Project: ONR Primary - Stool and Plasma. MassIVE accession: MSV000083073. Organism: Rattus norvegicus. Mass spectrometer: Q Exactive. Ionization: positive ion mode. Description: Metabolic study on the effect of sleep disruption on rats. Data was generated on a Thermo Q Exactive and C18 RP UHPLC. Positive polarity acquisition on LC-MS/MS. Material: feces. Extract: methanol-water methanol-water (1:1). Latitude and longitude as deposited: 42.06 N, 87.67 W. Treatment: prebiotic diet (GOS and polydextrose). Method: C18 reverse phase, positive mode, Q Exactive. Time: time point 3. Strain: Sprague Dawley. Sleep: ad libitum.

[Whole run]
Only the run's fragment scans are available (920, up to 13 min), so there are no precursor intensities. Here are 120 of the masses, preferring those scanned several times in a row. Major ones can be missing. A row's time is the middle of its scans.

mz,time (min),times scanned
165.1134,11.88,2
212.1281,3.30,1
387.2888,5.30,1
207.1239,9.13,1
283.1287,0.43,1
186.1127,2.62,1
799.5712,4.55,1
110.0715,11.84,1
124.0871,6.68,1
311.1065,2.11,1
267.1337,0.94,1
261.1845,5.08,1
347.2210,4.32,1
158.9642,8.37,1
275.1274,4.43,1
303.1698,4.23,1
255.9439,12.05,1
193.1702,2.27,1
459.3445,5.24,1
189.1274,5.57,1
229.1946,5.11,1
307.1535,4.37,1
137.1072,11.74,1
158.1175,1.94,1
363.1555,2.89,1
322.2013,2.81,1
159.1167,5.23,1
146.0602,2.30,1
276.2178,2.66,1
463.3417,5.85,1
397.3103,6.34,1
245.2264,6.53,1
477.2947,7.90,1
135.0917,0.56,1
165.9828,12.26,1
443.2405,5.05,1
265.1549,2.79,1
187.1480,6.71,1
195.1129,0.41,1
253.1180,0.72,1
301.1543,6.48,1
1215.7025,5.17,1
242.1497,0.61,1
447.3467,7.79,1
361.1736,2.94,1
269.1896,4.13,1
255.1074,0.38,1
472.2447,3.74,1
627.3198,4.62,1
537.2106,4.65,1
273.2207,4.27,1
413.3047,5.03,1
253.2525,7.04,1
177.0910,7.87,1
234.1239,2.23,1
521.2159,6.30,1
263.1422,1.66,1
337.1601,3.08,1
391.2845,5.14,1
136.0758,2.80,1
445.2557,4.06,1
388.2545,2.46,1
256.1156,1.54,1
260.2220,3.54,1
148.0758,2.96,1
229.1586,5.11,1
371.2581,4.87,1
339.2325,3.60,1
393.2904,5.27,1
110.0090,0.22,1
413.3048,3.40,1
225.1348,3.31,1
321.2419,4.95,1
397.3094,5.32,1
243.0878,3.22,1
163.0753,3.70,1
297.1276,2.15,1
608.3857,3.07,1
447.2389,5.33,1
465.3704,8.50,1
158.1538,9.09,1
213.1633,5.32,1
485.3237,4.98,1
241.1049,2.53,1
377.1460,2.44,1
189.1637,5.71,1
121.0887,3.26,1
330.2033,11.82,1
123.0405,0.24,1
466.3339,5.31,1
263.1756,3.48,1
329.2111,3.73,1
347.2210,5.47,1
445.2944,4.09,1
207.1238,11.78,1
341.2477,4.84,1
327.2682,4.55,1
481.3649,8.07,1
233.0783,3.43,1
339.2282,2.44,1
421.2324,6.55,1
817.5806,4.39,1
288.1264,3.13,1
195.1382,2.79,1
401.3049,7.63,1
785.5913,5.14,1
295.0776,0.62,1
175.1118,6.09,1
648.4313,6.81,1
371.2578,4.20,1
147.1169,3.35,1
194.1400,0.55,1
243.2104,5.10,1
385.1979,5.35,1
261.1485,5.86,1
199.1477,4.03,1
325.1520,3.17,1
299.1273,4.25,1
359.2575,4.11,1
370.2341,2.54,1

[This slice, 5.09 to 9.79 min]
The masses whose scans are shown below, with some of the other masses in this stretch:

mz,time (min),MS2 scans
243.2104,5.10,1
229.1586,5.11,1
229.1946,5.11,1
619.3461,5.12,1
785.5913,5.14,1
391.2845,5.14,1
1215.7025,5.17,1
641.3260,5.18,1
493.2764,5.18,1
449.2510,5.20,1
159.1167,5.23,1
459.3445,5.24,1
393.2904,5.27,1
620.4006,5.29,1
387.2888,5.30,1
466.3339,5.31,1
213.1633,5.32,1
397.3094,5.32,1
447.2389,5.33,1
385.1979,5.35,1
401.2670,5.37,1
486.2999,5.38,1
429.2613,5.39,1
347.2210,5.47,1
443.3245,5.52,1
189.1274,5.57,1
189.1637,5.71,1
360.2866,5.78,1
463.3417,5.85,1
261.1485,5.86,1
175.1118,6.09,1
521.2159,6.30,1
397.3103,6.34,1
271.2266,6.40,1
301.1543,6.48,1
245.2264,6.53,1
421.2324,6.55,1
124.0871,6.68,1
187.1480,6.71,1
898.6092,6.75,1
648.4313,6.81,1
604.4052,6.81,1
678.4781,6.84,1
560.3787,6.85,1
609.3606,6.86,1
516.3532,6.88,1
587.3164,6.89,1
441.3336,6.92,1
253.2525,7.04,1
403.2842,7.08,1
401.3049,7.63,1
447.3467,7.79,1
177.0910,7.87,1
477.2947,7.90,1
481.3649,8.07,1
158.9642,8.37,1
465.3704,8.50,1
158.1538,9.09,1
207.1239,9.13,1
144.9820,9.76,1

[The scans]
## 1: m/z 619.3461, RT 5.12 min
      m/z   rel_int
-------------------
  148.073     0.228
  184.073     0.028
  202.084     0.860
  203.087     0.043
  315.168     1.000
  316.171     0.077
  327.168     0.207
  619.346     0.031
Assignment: [M+Na]+ of C33H48N4O6, probably Stercobilinogen, CCC1C(=O)NC(Cc2[nH]c(Cc3[nH]c(CC4NC(=O)C(C)C4CC)c(C)c3CCC(=O)O)c(CCC(=O)O)c2C)C1C.
Peak assignments: m/z 148.073 C7H11NNaO+; m/z 202.084 C10H13NNaO2+; m/z 619.346 C33H48N4NaO6+ (precursor)
Chance of each structure for C33H48N4O6 [M+Na]+: 0.77 Stercobilinogen, CCC1C(=O)NC(Cc2[nH]c(Cc3[nH]c(CC4NC(=O)C(C)C4CC)c(C)c3CCC(=O)O)c(CCC(=O)O)c2C)C1C; 0.23 something else

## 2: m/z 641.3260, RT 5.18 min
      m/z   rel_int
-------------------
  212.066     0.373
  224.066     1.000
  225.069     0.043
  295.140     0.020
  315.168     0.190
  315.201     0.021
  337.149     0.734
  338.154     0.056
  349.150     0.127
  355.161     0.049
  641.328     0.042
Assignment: Comes out with scan 1, and the two masses fit one molecule, C33H48N4O6, as [M+Na]+ there and [M+2Na-H]+ here. Going by this scan only: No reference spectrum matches. Candidate ion formulas, none certain: C29H50N2NaO12+, score 0.16.

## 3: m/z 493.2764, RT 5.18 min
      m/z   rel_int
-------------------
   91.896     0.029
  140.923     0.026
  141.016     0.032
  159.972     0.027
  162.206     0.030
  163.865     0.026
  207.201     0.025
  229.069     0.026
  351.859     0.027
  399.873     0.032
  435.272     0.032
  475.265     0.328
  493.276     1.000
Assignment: Best ion formula, uncertain: C25H42NaO8+.
Peak assignments: m/z 141.016 C4H6NaO4+; m/z 229.069 C8H14NaO6+; m/z 435.272 C23H40NaO6+ (C2H2O2 lost); m/z 475.265 C25H40NaO7+ (H2O lost); m/z 493.276 C25H42NaO8+ (precursor)

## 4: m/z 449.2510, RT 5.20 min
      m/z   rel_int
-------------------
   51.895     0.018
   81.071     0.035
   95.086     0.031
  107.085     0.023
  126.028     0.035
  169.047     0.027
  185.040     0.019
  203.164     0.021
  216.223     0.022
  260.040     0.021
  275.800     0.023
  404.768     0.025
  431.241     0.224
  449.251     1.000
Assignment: Best ion formula, uncertain: C23H38NaO7+.
Peak assignments: m/z 81.071 C6H9+; m/z 95.086 C7H11+; m/z 107.085 C8H11+; m/z 169.047 C6H10NaO4+; m/z 203.164 C11H23O3+; m/z 431.241 C23H36NaO6+ (H2O lost); m/z 449.251 C23H38NaO7+ (precursor)

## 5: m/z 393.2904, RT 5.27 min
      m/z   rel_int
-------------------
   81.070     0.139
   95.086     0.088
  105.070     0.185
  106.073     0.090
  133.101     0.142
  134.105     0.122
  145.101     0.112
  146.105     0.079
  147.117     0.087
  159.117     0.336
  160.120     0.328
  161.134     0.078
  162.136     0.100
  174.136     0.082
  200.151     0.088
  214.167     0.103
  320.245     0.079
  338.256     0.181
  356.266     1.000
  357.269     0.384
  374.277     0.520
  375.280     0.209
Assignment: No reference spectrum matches. No formula scored well. Low-mass fragments fit 159.117 C12H15+, 147.117 C11H15+, 145.101 C11H13+, 133.101 C10H13+, 105.070 C8H9+, 95.086 C7H11+, 81.070 C6H9+.

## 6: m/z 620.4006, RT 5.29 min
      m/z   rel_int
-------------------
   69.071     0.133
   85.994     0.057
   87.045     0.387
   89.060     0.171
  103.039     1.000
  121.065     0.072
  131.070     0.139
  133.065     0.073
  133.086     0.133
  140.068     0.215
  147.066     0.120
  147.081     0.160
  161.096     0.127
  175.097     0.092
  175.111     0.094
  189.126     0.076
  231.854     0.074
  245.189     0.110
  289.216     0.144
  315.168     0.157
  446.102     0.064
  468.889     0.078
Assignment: Ion C31H58NO11+, likely [M+NH4]+ of C31H54O11; structure open.
Peak assignments: m/z 69.071 C5H9+; m/z 87.045 C4H7O2+; m/z 89.060 C4H9O2+; m/z 103.039 C4H7O3+; m/z 121.065 C8H9O+; m/z 131.070 C6H11O3+; m/z 133.065 C9H9O+; m/z 133.086 C6H13O3+; m/z 147.066 C6H11O4+; m/z 147.081 C10H11O+; m/z 161.096 C11H13O+; m/z 175.097 C8H15O4+; m/z 175.111 C12H15O+; m/z 289.216 C19H29O2+; m/z 315.168 C15H25NO6+•
Chance of each structure for C31H54O11 [M+NH4]+: 0.15 O=C(O)COCCOCCOCCOCCOCCOCCOCCOc1ccc(CCCCCCCCCO)cc1 (in silico); 0.85 something else

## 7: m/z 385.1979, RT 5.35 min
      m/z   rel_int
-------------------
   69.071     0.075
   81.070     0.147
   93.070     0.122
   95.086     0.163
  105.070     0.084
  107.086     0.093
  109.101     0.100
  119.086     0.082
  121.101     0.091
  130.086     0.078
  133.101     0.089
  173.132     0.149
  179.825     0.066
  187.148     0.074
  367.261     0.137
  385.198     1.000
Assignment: Best ion formula, uncertain: C21H30NaO5+.
Peak assignments: m/z 69.071 C5H9+; m/z 81.070 C6H9+; m/z 93.070 C7H9+; m/z 95.086 C7H11+; m/z 105.070 C8H9+; m/z 107.086 C8H11+; m/z 109.101 C8H13+; m/z 119.086 C9H11+; m/z 121.101 C9H13+; m/z 133.101 C10H13+; m/z 173.132 C13H17+; m/z 187.148 C14H19+; m/z 385.198 C21H30NaO5+ (precursor)

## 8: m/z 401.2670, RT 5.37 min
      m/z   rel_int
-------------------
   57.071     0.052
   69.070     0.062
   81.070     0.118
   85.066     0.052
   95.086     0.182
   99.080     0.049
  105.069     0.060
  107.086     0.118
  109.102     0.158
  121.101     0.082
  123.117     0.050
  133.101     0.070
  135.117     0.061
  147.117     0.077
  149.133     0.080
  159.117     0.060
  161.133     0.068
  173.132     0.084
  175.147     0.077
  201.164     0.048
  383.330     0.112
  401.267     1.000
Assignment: Best ion formula, uncertain: C25H37O4+. This scan alone may not settle the call.
Peak assignments: m/z 57.071 C4H9+; m/z 69.070 C5H9+; m/z 81.070 C6H9+; m/z 85.066 C5H9O+; m/z 95.086 C7H11+; m/z 99.080 C6H11O+; m/z 105.069 C8H9+; m/z 107.086 C8H11+; m/z 109.102 C8H13+; m/z 121.101 C9H13+; m/z 123.117 C9H15+; m/z 133.101 C10H13+; m/z 135.117 C10H15+; m/z 147.117 C11H15+; m/z 149.133 C11H17+; m/z 159.117 C12H15+; m/z 161.133 C12H17+; m/z 173.132 C13H17+; m/z 201.164 C15H21+; m/z 401.267 C25H37O4+ (precursor)

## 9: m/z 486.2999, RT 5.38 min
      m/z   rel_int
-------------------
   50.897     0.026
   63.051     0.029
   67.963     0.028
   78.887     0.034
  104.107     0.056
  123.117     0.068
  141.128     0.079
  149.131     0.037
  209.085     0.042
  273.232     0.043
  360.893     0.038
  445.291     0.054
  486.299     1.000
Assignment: Best ion formula, uncertain: C27H45NNaO3S+. This ion alone may not settle the call.

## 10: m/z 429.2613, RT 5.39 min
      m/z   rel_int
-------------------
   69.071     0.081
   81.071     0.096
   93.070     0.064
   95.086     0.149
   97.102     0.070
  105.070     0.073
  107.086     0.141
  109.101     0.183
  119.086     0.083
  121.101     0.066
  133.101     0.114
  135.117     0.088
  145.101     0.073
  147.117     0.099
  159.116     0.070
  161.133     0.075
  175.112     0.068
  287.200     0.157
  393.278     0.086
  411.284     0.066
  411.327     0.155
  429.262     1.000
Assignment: Best ion formula, uncertain: C24H38NaO5+.
Peak assignments: m/z 69.071 C5H9+; m/z 81.071 C6H9+; m/z 93.070 C7H9+; m/z 95.086 C7H11+; m/z 97.102 C7H13+; m/z 105.070 C8H9+; m/z 107.086 C8H11+; m/z 109.101 C8H13+; m/z 119.086 C9H11+; m/z 121.101 C9H13+; m/z 133.101 C10H13+; m/z 135.117 C10H15+; m/z 145.101 C11H13+; m/z 147.117 C11H15+; m/z 159.116 C12H15+; m/z 161.133 C12H17+; m/z 175.112 C12H15O+; m/z 287.200 C19H27O2+; m/z 429.262 C24H38NaO5+ (precursor)

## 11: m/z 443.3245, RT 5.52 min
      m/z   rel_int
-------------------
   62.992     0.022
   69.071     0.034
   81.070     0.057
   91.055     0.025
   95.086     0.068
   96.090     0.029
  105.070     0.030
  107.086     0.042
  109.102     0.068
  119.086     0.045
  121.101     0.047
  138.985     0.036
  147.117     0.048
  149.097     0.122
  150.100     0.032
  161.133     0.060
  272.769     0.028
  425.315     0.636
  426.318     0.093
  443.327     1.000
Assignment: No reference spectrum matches. Candidate ion formulas, none certain: C25H44N2NaO3+, score 0.25. Neutral losses: H2O to 425.315. Low-mass fragments fit 161.133 C12H17+, 149.097 C10H13O+, 147.117 C11H15+, 121.101 C9H13+, 119.086 C9H11+, 109.102 C8H13+, 107.086 C8H11+, 95.086 C7H11+, 81.070 C6H9+, 69.071 C5H9+.

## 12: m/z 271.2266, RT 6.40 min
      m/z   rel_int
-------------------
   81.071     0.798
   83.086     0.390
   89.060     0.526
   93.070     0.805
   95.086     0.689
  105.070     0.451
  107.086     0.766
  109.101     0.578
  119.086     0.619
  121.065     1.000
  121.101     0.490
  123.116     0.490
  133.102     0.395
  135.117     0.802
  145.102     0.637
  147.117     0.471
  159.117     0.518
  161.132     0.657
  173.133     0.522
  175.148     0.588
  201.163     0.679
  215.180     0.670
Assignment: Ion C16H31O3+, likely [M+H]+ of C16H30O3; structure open.
Peak assignments: m/z 81.071 C6H9+; m/z 83.086 C6H11+; m/z 93.070 C7H9+; m/z 95.086 C7H11+; m/z 105.070 C8H9+; m/z 107.086 C8H11+; m/z 109.101 C8H13+; m/z 119.086 C9H11+; m/z 121.065 C8H9O+; m/z 121.101 C9H13+; m/z 123.116 C9H15+; m/z 133.102 C10H13+; m/z 135.117 C10H15+; m/z 145.102 C11H13+; m/z 147.117 C11H15+; m/z 173.133 C13H17+; m/z 175.148 C13H19+; m/z 201.163 C15H21+

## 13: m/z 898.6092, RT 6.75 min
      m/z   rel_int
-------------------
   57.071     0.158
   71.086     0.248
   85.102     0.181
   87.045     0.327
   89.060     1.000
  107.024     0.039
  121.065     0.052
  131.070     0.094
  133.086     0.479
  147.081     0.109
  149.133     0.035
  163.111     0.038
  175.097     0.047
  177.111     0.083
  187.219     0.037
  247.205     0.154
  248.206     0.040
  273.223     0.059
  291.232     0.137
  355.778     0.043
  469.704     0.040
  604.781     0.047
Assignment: Tentatively CCCCCCCCCc1ccc(OCCOCCOCCOCCOCCOCCOCCOCCOCCOCCOCCOCCOCCOCCOCCO)cc1 or a related isomer (C45H84O16, [M+NH4]+). Likely class: Phenol ethers.
Peak assignments: m/z 57.071 C4H9+; m/z 71.086 C5H11+; m/z 85.102 C6H13+; m/z 87.045 C4H7O2+; m/z 89.060 C4H9O2+; m/z 121.065 C8H9O+; m/z 131.070 C6H11O3+; m/z 133.086 C6H13O3+; m/z 147.081 C10H11O+; m/z 175.097 C8H15O4+; m/z 177.111 C8H17O4+; m/z 247.205 C17H27O+; m/z 291.232 C19H31O2+
Chance of each structure for C45H84O16 [M+NH4]+: 0.38 CCCCCCCCCc1ccc(OCCOCCOCCOCCOCCOCCOCCOCCOCCOCCOCCOCCOCCOCCOCCO)cc1; 0.06 CCCCCCCCCc1ccccc1OCCOCCOCCOCCOCCOCCOCCOCCOCCOCCOCCOCCOCCOCCOCCO; 0.04 CCC(C)CCC(CC)c1ccc(OCCOCCOCCOCCOCCOCCOCCOCCOCCOCCOCCOCCOCCOCCOCCO)cc1; 0.04 CCCCCCC(C)(C)c1ccc(OCCOCCOCCOCCOCCOCCOCCOCCOCCOCCOCCOCCOCCOCCOCCO)cc1; 0.03 CCCCCC(C)(CC)c1ccc(OCCOCCOCCOCCOCCOCCOCCOCCOCCOCCOCCOCCOCCOCCOCCO)cc1; 0.45 something else

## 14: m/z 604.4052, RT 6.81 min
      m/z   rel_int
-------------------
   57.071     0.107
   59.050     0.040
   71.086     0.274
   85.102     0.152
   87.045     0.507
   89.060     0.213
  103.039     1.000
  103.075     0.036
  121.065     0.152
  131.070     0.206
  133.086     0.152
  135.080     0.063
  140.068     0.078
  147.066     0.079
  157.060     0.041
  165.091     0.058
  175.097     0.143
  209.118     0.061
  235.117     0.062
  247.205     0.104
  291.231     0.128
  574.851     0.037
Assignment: Tentatively CCCCCCCCCc1ccc(OCCOCCOCCOCCOCCOCCOCCOCC(=O)O)cc1 or a related isomer (C31H54O10, [M+NH4]+). Likely class: Phenol ethers.
Peak assignments: m/z 57.071 C4H9+; m/z 71.086 C5H11+; m/z 85.102 C6H13+; m/z 87.045 C4H7O2+; m/z 89.060 C4H9O2+; m/z 103.039 C4H7O3+; m/z 121.065 C8H9O+; m/z 131.070 C6H11O3+; m/z 133.086 C6H13O3+; m/z 135.080 C9H11O+; m/z 147.066 C6H11O4+; m/z 165.091 C10H13O2+; m/z 175.097 C8H15O4+; m/z 235.117 C10H19O6+; m/z 291.231 C19H31O2+
Chance of each structure for C31H54O10 [M+NH4]+: 0.39 CCCCCCCCCc1ccc(OCCOCCOCCOCCOCCOCCOCCOCC(=O)O)cc1; 0.05 CCC(C)CCC(CC)c1ccc(OCCOCCOCCOCCOCCOCCOCCOCC(=O)O)cc1; 0.03 CCCCCCC(C)(C)c1ccc(OCCOCCOCCOCCOCCOCCOCCOCC(=O)O)cc1 (in silico); 0.53 something else

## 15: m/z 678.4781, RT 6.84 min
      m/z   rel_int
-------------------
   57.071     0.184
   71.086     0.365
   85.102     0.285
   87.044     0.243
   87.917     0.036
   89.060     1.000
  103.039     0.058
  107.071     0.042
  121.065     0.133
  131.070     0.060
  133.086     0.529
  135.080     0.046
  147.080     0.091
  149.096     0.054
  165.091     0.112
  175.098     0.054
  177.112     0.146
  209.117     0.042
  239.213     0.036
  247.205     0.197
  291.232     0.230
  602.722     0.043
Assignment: Ion C35H68NO11+, likely [M+NH4]+ of C35H64O11; structure open. Likely class: Phenol ethers.
Peak assignments: m/z 57.071 C4H9+; m/z 71.086 C5H11+; m/z 85.102 C6H13+; m/z 87.044 C4H7O2+; m/z 89.060 C4H9O2+; m/z 103.039 C4H7O3+; m/z 107.071 C4H11O3+; m/z 121.065 C8H9O+; m/z 131.070 C6H11O3+; m/z 133.086 C6H13O3+; m/z 135.080 C9H11O+; m/z 147.080 C10H11O+; m/z 149.096 C10H13O+; m/z 165.091 C10H13O2+; m/z 175.098 C8H15O4+; m/z 177.112 C8H17O4+; m/z 209.117 C12H17O3+; m/z 247.205 C17H27O+; m/z 291.232 C19H31O2+
Chance of each structure for C35H64O11 [M+NH4]+: 0.29 CCCCCCCCCc1ccc(OCCOCCOCCOCCOCCOCCOCCOCCOCCOCCO)cc1; 0.14 CCCCCCC(C)(C)c1ccc(OCCOCCOCCOCCOCCOCCOCCOCCOCCOCCO)cc1; 0.06 CC(C)C(C)CC(C)(C)c1ccc(OCCOCCOCCOCCOCCOCCOCCOCCOCCOCCO)cc1; 0.03 CC(C)CCCCCCc1ccc(OCCOCCOCCOCCOCCOCCOCCOCCOCCOCCO)cc1; 0.48 something else

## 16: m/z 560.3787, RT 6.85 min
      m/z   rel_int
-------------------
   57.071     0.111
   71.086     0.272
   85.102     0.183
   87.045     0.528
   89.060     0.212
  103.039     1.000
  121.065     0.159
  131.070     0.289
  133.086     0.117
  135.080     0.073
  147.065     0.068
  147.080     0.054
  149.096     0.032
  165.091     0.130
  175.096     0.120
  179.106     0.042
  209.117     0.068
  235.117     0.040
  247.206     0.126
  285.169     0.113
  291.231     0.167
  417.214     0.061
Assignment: Tentatively CCCCCCCCCc1ccc(OCCOCCOCCOCCOCCOCCOCC(=O)O)cc1 or a related isomer (C29H50O9, [M+NH4]+).
Peak assignments: m/z 57.071 C4H9+; m/z 71.086 C5H11+; m/z 85.102 C6H13+; m/z 87.045 C4H7O2+; m/z 89.060 C4H9O2+; m/z 103.039 C4H7O3+; m/z 121.065 C8H9O+; m/z 131.070 C6H11O3+; m/z 133.086 C6H13O3+; m/z 135.080 C9H11O+; m/z 147.065 C6H11O4+; m/z 147.080 C10H11O+; m/z 165.091 C10H13O2+; m/z 175.096 C8H15O4+; m/z 179.106 C11H15O2+; m/z 209.117 C12H17O3+; m/z 235.117 C10H19O6+; m/z 247.206 C17H27O+; m/z 291.231 C19H31O2+
Chance of each structure for C29H50O9 [M+NH4]+: 0.36 CCCCCCCCCc1ccc(OCCOCCOCCOCCOCCOCCOCC(=O)O)cc1; 0.08 CCC(C)CCC(CC)c1ccc(OCCOCCOCCOCCOCCOCCOCC(=O)O)cc1; 0.56 something else

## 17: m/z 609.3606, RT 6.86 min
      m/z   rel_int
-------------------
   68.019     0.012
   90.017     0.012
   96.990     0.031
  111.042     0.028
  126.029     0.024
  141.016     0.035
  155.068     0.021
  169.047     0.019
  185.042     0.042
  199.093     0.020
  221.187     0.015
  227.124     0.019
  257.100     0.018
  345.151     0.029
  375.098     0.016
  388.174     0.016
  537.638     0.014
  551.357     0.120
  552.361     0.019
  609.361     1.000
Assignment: Appears at about the same time as scan 14, and the two masses fit one molecule, C31H54O10, as [M+NH4]+ there and [M+Na]+ here. So this ion is probably C31H54NaO10+.
Peak assignments: m/z 96.990 C2H2NaO3+; m/z 111.042 C4H8NaO2+; m/z 141.016 C4H6NaO4+; m/z 155.068 C6H12NaO3+; m/z 169.047 C6H10NaO4+; m/z 185.042 C6H10NaO5+; m/z 221.187 C13H26NaO+; m/z 257.100 C10H18NaO6+; m/z 345.151 C14H26NaO8+; m/z 388.174 C18H28O9+•; m/z 609.361 C31H54NaO10+ (precursor)

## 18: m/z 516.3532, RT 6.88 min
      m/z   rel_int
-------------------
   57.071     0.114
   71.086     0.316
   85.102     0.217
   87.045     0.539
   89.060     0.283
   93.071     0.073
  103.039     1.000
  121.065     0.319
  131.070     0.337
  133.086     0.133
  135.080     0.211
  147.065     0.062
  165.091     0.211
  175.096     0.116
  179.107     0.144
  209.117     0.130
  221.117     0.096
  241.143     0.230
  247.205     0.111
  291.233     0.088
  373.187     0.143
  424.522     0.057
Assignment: Tentatively CCCCCCCCCc1ccc(OCCOCCOCCOCCOCCOCC(=O)O)cc1 or a related isomer (C27H46O8, [M+NH4]+).
Peak assignments: m/z 57.071 C4H9+; m/z 71.086 C5H11+; m/z 85.102 C6H13+; m/z 87.045 C4H7O2+; m/z 93.071 C7H9+; m/z 103.039 C4H7O3+; m/z 121.065 C8H9O+; m/z 131.070 C6H11O3+; m/z 135.080 C9H11O+; m/z 147.065 C6H11O4+; m/z 165.091 C10H13O2+; m/z 175.096 C8H15O4+; m/z 179.107 C11H15O2+; m/z 209.117 C12H17O3+; m/z 221.117 C13H17O3+; m/z 241.143 C13H21O4+; m/z 247.205 C17H27O+; m/z 291.233 C19H31O2+; m/z 373.187 C18H29O8+
Chance of each structure for C27H46O8 [M+NH4]+: 0.42 CCCCCCCCCc1ccc(OCCOCCOCCOCCOCCOCC(=O)O)cc1; 0.08 CCC(C)CCC(CC)c1ccc(OCCOCCOCCOCCOCCOCC(=O)O)cc1; 0.50 something else

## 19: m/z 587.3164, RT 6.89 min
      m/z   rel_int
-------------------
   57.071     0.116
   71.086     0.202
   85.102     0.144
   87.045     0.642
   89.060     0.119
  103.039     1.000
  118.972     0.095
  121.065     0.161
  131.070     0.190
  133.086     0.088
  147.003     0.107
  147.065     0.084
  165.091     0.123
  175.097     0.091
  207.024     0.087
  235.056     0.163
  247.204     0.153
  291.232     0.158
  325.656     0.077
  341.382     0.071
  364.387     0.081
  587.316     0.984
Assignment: Elutes with scan 16, and together they fit one molecule, C29H50O9, as [M+NH4]+ there and [M+2Na-H]+ here. Going by this scan only: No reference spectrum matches. No formula scored well. Low-mass fragments fit 147.065 C6H11O4+, 133.086 C6H13O3+, 131.070 C6H11O3+, 121.065 C8H9O+, 103.039 C4H7O3+, 89.060 C4H9O2+, 87.045 C4H7O2+, 85.102 C6H13+, 71.086 C5H11+.

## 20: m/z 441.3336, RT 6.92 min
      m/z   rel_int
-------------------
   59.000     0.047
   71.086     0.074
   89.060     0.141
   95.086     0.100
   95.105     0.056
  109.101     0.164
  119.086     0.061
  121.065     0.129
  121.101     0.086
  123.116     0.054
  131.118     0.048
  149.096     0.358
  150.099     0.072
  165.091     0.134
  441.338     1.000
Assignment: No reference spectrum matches. Candidate ion formulas, none certain: C24H45N2O5+, score 0.17; C27H46NaO3+, score 0.11. Low-mass fragments fit 149.096 C10H13O+, 131.118 C6H15N2O+, 121.101 C9H13+, 121.065 C8H9O+, 119.086 C9H11+, 109.101 C8H13+, 95.086 C7H11+, 89.060 C4H9O2+, 71.086 C5H11+.

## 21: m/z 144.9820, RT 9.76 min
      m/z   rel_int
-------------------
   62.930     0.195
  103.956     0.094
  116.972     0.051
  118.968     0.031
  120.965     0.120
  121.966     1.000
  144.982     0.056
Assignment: Likely inorganic or metal-containing ion.

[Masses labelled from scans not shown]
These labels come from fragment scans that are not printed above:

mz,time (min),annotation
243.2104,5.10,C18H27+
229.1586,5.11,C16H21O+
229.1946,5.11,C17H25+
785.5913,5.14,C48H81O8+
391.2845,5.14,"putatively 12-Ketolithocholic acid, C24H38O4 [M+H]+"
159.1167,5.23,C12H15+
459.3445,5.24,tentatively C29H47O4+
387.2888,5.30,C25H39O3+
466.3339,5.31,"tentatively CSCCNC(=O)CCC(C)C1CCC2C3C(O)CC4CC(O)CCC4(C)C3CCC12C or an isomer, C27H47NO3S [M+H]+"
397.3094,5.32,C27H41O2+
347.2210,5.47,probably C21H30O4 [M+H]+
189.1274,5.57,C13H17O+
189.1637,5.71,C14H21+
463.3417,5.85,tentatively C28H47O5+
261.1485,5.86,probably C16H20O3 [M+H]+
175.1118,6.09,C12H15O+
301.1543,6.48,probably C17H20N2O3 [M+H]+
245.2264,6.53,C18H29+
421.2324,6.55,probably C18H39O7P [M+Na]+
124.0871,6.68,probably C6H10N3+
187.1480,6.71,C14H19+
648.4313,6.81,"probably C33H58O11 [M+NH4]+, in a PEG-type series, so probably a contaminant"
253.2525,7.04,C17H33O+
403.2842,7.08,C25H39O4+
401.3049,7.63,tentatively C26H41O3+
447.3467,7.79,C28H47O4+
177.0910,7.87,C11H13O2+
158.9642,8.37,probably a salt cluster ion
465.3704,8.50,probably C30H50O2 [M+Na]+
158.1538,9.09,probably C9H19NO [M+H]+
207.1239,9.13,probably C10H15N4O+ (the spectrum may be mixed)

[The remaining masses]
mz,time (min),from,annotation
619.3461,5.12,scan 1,"likely Stercobilinogen, C33H48N4O6 [M+Na]+"
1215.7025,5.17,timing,probably [2M+Na]+ of the molecule that gives 619.3461 (likely Stercobilinogen)
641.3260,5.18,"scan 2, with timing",probably [M+2Na-H]+ of the molecule that gives 619.3461 (likely Stercobilinogen)
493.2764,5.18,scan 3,tentatively C25H42NaO8+
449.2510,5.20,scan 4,tentatively C23H38NaO7+
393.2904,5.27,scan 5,not assigned
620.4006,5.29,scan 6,probably C31H54O11 [M+NH4]+
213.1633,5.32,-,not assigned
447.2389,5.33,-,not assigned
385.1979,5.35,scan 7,tentatively C21H30NaO5+
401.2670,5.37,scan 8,tentatively C25H37O4+
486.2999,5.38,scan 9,tentatively C27H45NNaO3S+
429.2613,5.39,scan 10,tentatively C24H38NaO5+
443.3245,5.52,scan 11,not assigned
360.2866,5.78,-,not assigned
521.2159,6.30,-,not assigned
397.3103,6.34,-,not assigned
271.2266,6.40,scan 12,probably C16H30O3 [M+H]+
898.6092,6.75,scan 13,"tentatively CCCCCCCCCc1ccc(OCCOCCOCCOCCOCCOCCOCCOCCOCCOCCOCCOCCOCCOCCOCCO)cc1 or an isomer, C45H84O16 [M+NH4]+, usually a lab contaminant"
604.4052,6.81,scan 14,"tentatively CCCCCCCCCc1ccc(OCCOCCOCCOCCOCCOCCOCCOCC(=O)O)cc1 or an isomer, C31H54O10 [M+NH4]+, usually a lab contaminant"
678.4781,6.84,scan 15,probably C35H64O11 [M+NH4]+
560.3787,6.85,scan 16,"tentatively CCCCCCCCCc1ccc(OCCOCCOCCOCCOCCOCCOCC(=O)O)cc1 or an isomer, C29H50O9 [M+NH4]+, usually a lab contaminant"
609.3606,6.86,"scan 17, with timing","probably [M+Na]+ of the molecule that gives 604.4052 (C31H54O10), usually a lab contaminant"
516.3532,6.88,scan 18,"tentatively CCCCCCCCCc1ccc(OCCOCCOCCOCCOCCOCC(=O)O)cc1 or an isomer, C27H46O8 [M+NH4]+, usually a lab contaminant"
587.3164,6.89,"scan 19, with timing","probably [M+2Na-H]+ of the molecule that gives 560.3787 (C29H50O9), usually a lab contaminant"
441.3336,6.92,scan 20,not assigned
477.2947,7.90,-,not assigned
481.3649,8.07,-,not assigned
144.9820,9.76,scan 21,probably an inorganic or metal-containing ion

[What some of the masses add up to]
- At 5.12 min, 3 masses probably come from one molecule, likely Stercobilinogen (C33H48N4O6): 619.3461 [M+Na]+, 641.3260 [M+2Na-H]+ and 1215.7025 [2M+Na]+.
- At 6.81 min, 2 masses probably come from one molecule, tentatively CCCCCCCCCc1ccc(OCCOCCOCCOCCOCCOCCOCCOCC(=O)O)cc1 or an isomer (C31H54O10), usually a lab contaminant: 604.4052 [M+NH4]+ and 609.3606 [M+Na]+.
- At 6.85 min, 2 masses probably come from one molecule, tentatively CCCCCCCCCc1ccc(OCCOCCOCCOCCOCCOCCOCC(=O)O)cc1 or an isomer (C29H50O9), usually a lab contaminant: 560.3787 [M+NH4]+ and 587.3164 [M+2Na-H]+.